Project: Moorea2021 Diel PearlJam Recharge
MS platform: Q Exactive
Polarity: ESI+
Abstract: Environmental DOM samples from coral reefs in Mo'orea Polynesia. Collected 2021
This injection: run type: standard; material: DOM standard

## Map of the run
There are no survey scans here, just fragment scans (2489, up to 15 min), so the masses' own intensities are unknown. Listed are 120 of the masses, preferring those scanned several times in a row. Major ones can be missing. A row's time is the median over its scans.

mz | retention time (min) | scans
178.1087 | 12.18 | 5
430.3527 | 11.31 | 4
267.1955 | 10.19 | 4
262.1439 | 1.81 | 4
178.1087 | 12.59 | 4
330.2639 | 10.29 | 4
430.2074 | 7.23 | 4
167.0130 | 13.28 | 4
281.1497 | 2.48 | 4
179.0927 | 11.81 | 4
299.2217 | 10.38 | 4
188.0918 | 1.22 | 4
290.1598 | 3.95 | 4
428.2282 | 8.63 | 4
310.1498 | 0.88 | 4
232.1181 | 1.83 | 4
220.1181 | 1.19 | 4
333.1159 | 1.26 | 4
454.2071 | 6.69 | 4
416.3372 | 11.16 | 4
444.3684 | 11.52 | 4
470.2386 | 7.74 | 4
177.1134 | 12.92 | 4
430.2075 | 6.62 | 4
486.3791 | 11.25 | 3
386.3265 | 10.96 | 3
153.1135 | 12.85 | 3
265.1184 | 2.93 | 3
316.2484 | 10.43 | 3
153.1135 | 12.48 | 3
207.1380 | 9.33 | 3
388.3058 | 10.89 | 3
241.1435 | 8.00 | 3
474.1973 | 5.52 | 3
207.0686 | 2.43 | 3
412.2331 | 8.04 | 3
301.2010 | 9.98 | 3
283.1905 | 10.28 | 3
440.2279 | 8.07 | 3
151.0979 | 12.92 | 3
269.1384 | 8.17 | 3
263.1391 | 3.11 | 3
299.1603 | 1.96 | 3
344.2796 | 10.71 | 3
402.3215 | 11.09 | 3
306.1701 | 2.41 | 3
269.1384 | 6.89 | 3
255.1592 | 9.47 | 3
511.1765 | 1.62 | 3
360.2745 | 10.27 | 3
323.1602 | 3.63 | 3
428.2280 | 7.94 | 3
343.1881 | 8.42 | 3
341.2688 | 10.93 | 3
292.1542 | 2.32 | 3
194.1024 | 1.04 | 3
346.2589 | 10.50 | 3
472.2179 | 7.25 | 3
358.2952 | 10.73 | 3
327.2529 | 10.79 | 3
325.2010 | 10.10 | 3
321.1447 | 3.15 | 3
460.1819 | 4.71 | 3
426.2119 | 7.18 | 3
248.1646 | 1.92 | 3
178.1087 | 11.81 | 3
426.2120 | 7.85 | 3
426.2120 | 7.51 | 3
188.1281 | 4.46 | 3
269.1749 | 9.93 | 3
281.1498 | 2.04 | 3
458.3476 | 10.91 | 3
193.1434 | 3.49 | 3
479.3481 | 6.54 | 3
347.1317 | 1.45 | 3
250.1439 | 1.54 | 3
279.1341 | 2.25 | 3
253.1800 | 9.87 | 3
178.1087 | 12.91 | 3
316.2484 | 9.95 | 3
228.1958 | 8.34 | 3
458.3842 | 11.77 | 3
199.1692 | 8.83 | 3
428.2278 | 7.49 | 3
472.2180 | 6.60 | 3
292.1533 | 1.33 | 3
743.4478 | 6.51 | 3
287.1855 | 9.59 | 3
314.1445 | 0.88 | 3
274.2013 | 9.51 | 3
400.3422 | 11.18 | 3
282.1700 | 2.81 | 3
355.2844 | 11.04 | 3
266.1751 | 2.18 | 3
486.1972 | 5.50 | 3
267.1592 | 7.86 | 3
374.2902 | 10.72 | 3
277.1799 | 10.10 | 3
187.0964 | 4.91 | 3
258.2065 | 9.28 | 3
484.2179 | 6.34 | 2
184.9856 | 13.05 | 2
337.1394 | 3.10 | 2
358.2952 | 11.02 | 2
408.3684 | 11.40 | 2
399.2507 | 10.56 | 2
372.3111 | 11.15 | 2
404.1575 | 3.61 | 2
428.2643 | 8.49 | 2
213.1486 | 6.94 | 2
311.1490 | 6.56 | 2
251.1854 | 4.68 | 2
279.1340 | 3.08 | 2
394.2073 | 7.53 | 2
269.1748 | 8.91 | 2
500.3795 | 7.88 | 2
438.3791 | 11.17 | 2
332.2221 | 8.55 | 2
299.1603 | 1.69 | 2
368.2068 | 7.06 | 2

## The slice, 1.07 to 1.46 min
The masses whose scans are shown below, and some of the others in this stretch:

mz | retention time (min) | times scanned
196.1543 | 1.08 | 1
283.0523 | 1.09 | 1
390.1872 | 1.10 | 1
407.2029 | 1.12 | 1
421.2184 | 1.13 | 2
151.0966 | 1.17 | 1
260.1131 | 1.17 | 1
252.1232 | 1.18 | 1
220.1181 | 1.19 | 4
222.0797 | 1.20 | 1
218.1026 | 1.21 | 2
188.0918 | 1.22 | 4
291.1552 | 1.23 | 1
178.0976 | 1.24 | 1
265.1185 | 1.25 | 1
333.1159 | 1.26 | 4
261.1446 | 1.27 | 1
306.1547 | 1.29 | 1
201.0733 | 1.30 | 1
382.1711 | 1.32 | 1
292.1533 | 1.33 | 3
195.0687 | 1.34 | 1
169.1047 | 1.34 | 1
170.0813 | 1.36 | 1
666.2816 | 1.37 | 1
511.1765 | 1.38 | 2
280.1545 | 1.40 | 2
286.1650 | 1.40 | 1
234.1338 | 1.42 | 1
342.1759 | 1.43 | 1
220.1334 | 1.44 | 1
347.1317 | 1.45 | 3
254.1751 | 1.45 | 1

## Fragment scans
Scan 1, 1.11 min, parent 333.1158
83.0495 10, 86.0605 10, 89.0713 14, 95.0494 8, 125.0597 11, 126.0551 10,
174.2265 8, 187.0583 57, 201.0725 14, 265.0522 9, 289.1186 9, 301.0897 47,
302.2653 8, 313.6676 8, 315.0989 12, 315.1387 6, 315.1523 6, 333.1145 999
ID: Neutral losses: CH4O to 301.0897, C5H8 to 265.0522, C5H8O4 to 201.0725, C6H10O4 to 187.0583. Low-mass fragments fit 126.0551 C6H8NO2+, 125.0597 C7H9O2+, 89.0713 C3H9N2O+, 86.0605 C4H8NO+, 83.0495 C5H7O+.

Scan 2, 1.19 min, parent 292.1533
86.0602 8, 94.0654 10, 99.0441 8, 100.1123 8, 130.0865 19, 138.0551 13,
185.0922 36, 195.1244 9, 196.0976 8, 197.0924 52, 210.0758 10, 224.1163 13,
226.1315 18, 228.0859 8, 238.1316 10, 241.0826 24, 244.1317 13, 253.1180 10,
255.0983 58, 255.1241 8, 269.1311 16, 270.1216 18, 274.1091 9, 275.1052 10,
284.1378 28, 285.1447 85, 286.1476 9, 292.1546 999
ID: Low-mass fragments fit 138.0551 C7H8NO2+, 130.0865 C6H12NO2+, 100.1123 C6H14N+, 94.0654 C6H8N+, 86.0602 C4H8NO+.

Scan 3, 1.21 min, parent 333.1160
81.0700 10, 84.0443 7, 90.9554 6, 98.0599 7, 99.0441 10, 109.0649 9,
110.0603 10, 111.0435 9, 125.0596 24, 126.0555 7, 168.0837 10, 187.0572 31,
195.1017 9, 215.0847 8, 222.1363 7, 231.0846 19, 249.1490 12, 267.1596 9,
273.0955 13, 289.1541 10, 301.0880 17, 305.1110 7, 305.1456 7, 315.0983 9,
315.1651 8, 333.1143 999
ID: Neutral losses: C2H4O2 to 273.0955, C6H10O4 to 187.0572. Low-mass fragments fit 125.0596 C7H9O2+, 110.0603 C6H8NO+, 109.0649 C7H9O+, 99.0441 C5H7O2+, 81.0700 C6H9+.

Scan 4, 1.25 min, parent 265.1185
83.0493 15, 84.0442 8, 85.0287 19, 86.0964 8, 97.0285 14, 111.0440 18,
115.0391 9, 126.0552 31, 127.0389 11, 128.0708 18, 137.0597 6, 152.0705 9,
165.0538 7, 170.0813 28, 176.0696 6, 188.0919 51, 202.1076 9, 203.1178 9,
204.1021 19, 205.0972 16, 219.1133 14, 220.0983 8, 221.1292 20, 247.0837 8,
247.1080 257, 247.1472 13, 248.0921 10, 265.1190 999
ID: Peaks explained: 247.1080 C13H15N2O3+, 221.1292 C12H17N2O2+, 204.1021 C12H14NO2+, 188.0919 C8H14NO4+, 170.0813 C8H12NO3+, 126.0552 C6H8NO2+. The ion is C13H17N2O4+.

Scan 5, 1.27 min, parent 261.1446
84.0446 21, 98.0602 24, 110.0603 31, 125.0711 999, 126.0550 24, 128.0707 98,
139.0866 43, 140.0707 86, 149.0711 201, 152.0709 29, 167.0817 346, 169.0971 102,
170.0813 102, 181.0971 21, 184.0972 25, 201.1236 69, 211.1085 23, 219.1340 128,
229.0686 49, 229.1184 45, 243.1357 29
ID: Peaks explained: 167.0817 C8H11N2O2+, 149.0711 C8H9N2O+, 125.0711 C6H9N2O+. Ion C11H21N2O5+, likely [M+H]+ of C11H20N2O5; structure open.

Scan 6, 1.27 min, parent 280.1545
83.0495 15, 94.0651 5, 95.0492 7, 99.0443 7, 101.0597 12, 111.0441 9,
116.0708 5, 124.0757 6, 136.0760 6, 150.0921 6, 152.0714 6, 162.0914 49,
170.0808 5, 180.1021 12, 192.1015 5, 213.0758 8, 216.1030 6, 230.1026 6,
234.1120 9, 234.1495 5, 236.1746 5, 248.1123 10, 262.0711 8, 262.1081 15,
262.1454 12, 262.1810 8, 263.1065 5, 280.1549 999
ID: The ion is C15H22NO4+.

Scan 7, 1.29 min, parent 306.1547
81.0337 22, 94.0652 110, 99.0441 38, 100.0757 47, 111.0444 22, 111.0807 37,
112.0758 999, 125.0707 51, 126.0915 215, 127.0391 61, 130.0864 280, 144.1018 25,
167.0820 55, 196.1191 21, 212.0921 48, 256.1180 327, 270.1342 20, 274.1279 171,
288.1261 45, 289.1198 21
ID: Neutral losses: CH4O to 274.1279, C6H12O6 to 126.0915. Fragment formulas: 256.1180 C12H18NO5+, 112.0758 C6H10NO+. Ion C13H24NO7+, likely [M+H]+ of C13H23NO7; structure open.

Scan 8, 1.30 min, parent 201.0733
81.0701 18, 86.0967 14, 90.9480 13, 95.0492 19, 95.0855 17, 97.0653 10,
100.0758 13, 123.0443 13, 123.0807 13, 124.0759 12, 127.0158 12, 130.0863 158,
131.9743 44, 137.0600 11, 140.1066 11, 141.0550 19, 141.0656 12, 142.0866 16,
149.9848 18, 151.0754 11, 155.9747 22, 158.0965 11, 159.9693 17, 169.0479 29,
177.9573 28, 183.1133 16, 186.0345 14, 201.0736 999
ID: Neutral losses: CH4O to 169.0479. Ion formula probably C7H14NaO5+. This spectrum alone may not be enough to confirm it.

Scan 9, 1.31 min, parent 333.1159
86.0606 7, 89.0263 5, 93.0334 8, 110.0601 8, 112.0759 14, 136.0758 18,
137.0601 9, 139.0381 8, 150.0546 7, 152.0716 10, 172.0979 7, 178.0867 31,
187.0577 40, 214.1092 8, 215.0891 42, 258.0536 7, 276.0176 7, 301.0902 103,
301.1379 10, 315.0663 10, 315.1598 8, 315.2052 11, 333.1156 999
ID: Neutral losses: CH4O to 301.0902, C6H10O4 to 187.0577. Low-mass fragments fit 137.0601 C8H9O2+, 136.0758 C8H10NO+, 112.0759 C6H10NO+, 110.0601 C6H8NO+, 93.0334 C6H5O+.

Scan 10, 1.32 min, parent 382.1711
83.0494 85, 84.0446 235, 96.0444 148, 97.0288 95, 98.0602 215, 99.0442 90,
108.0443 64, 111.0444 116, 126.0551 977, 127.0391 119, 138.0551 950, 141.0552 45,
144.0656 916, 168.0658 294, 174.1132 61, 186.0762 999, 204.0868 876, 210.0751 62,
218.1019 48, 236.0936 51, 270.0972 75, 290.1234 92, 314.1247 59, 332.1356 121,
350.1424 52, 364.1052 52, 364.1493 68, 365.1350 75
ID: Fragments: 204.0868 C8H14NO5+, 186.0762 C8H12NO4+, 168.0658 C8H10NO3+, 144.0656 C6H10NO3+, 138.0551 C7H8NO2+, 126.0551 C6H8NO2+. Ion C15H28NO10+, likely [M+H]+ of C15H27NO10; structure open. Class: Organooxygen compounds.

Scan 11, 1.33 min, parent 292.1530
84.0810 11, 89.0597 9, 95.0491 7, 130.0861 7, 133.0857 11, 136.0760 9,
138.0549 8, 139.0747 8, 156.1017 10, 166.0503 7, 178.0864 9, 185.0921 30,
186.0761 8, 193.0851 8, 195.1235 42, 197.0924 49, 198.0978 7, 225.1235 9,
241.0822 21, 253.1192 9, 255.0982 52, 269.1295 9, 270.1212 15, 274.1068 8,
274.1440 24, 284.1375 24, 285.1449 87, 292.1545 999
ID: Low-mass fragments fit 156.1017 C8H14NO2+, 136.0760 C8H10NO+, 133.0857 C6H13O3+, 89.0597 C4H9O2+, 84.0810 C5H10N+.

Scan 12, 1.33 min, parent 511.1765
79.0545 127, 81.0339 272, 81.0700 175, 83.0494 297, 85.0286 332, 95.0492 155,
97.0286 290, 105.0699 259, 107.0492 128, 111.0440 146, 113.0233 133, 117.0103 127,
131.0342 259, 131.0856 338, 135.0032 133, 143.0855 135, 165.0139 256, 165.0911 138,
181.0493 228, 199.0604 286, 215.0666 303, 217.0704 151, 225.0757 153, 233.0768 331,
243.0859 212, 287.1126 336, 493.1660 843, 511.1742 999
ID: Neutral losses: H2O to 493.1660. Low-mass fragments fit 131.0856 C10H11+, 97.0286 C5H5O2+, 85.0286 C4H5O2+, 83.0494 C5H7O+, 81.0339 C5H5O+. Ranked ion formulas (unconfirmed): C19H31N2O14+ 0.76.

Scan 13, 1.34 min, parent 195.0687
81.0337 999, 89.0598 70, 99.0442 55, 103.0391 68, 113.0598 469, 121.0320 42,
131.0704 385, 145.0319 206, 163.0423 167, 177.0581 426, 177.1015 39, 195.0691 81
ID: Ion C7H15O4S+, likely [M+H]+ of C7H14O4S; structure open.

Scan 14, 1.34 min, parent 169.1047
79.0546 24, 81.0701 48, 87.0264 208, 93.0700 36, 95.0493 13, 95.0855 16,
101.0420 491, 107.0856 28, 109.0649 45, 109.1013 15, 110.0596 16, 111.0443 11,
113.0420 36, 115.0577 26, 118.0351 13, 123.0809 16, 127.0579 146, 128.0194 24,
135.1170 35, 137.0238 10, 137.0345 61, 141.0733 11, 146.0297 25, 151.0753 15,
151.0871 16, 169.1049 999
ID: Fragment formulas: 127.0579 C7H11S+, 113.0420 C6H9S+, 101.0420 C5H9S+, 93.0700 C7H9+, 87.0264 C4H7S+, 81.0701 C6H9+. The ion is C10H17S+.

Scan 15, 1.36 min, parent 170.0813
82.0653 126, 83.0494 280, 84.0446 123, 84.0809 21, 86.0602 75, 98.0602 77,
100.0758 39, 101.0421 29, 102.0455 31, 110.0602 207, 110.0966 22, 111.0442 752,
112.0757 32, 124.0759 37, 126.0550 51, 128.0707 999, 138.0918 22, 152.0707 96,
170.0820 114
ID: The ion is C8H12NO3+. Possibly formed in the source.

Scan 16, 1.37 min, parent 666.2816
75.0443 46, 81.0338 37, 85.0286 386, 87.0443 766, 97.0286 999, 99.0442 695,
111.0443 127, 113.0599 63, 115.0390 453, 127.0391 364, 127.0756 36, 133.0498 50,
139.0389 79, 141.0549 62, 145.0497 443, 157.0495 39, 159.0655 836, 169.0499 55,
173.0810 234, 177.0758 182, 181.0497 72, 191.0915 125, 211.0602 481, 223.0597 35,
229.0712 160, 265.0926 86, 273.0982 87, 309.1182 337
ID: Ion C25H48NO19+, likely [M+NH4]+ of C25H44O19; structure open. Class: Organooxygen compounds.

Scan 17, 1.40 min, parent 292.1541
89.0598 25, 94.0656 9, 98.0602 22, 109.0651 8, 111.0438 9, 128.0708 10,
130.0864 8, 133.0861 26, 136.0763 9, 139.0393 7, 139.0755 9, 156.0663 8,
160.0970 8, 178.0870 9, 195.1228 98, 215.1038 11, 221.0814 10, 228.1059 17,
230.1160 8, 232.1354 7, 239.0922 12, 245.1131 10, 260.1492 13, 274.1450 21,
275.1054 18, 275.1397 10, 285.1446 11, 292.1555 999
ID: Low-mass fragments fit 136.0763 C8H10NO+, 133.0861 C6H13O3+, 128.0708 C6H10NO2+, 98.0602 C5H8NO+, 89.0598 C4H9O2+.

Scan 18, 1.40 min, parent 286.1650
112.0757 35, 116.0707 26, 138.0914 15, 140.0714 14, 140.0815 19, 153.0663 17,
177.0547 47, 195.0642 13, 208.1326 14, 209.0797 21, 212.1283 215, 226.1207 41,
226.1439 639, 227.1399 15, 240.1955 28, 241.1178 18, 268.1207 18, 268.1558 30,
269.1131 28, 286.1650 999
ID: The ion is C14H24NO5+.

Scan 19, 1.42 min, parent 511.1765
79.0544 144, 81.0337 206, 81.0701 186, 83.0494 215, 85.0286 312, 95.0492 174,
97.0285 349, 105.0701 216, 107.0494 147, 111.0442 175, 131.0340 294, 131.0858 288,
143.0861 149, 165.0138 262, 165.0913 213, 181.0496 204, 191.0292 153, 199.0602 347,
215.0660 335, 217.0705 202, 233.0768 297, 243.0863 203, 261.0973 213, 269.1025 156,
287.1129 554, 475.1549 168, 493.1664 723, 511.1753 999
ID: Neutral losses: H2O to 493.1664, 2 H2O to 475.1549. Ranked ion formulas (unconfirmed): C19H31N2O14+ 0.80; C21H36O10PS+ 0.09. Assuming C19H31N2O14+: peaks explained: 493.1664 C19H29N2O13+, 287.1129 C13H19O7+, 199.0602 C9H11O5+, 97.0285 C5H5O2+.

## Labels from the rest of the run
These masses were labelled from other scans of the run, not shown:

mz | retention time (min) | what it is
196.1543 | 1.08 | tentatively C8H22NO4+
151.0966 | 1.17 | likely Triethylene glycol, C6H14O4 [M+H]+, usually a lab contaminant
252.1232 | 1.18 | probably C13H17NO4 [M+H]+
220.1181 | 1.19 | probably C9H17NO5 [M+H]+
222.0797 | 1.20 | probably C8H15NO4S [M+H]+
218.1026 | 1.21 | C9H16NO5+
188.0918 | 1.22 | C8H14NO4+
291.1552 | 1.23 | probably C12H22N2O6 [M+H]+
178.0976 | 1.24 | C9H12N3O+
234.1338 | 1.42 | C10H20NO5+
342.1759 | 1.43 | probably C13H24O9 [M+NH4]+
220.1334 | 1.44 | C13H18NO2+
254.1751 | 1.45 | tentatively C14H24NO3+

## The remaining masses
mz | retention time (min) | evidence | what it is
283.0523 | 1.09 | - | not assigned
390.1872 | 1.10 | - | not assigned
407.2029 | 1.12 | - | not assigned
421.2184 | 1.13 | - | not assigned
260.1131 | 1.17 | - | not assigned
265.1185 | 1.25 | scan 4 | C13H17N2O4+
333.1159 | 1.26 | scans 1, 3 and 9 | not assigned
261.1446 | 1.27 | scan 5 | probably C11H20N2O5 [M+H]+
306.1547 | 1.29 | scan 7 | probably C13H23NO7 [M+H]+
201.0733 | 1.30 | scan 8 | tentatively C7H14NaO5+
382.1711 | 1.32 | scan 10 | probably C15H27NO10 [M+H]+
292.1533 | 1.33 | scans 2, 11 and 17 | not assigned
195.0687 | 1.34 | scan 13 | probably C7H14O4S [M+H]+
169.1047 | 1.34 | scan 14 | C10H17S+
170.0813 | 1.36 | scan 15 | C8H12NO3+
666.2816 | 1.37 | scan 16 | probably C25H44O19 [M+NH4]+
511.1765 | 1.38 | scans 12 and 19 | not assigned
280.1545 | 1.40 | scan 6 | C15H22NO4+
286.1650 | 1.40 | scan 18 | C14H24NO5+
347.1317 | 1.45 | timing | probably [M+Na]+ of the molecule that gives 342.1759 (C13H24O9)

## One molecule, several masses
- At 1.43 min, 2 masses probably come from one molecule, C13H24O9: 342.1759 [M+NH4]+ and 347.1317 [M+Na]+.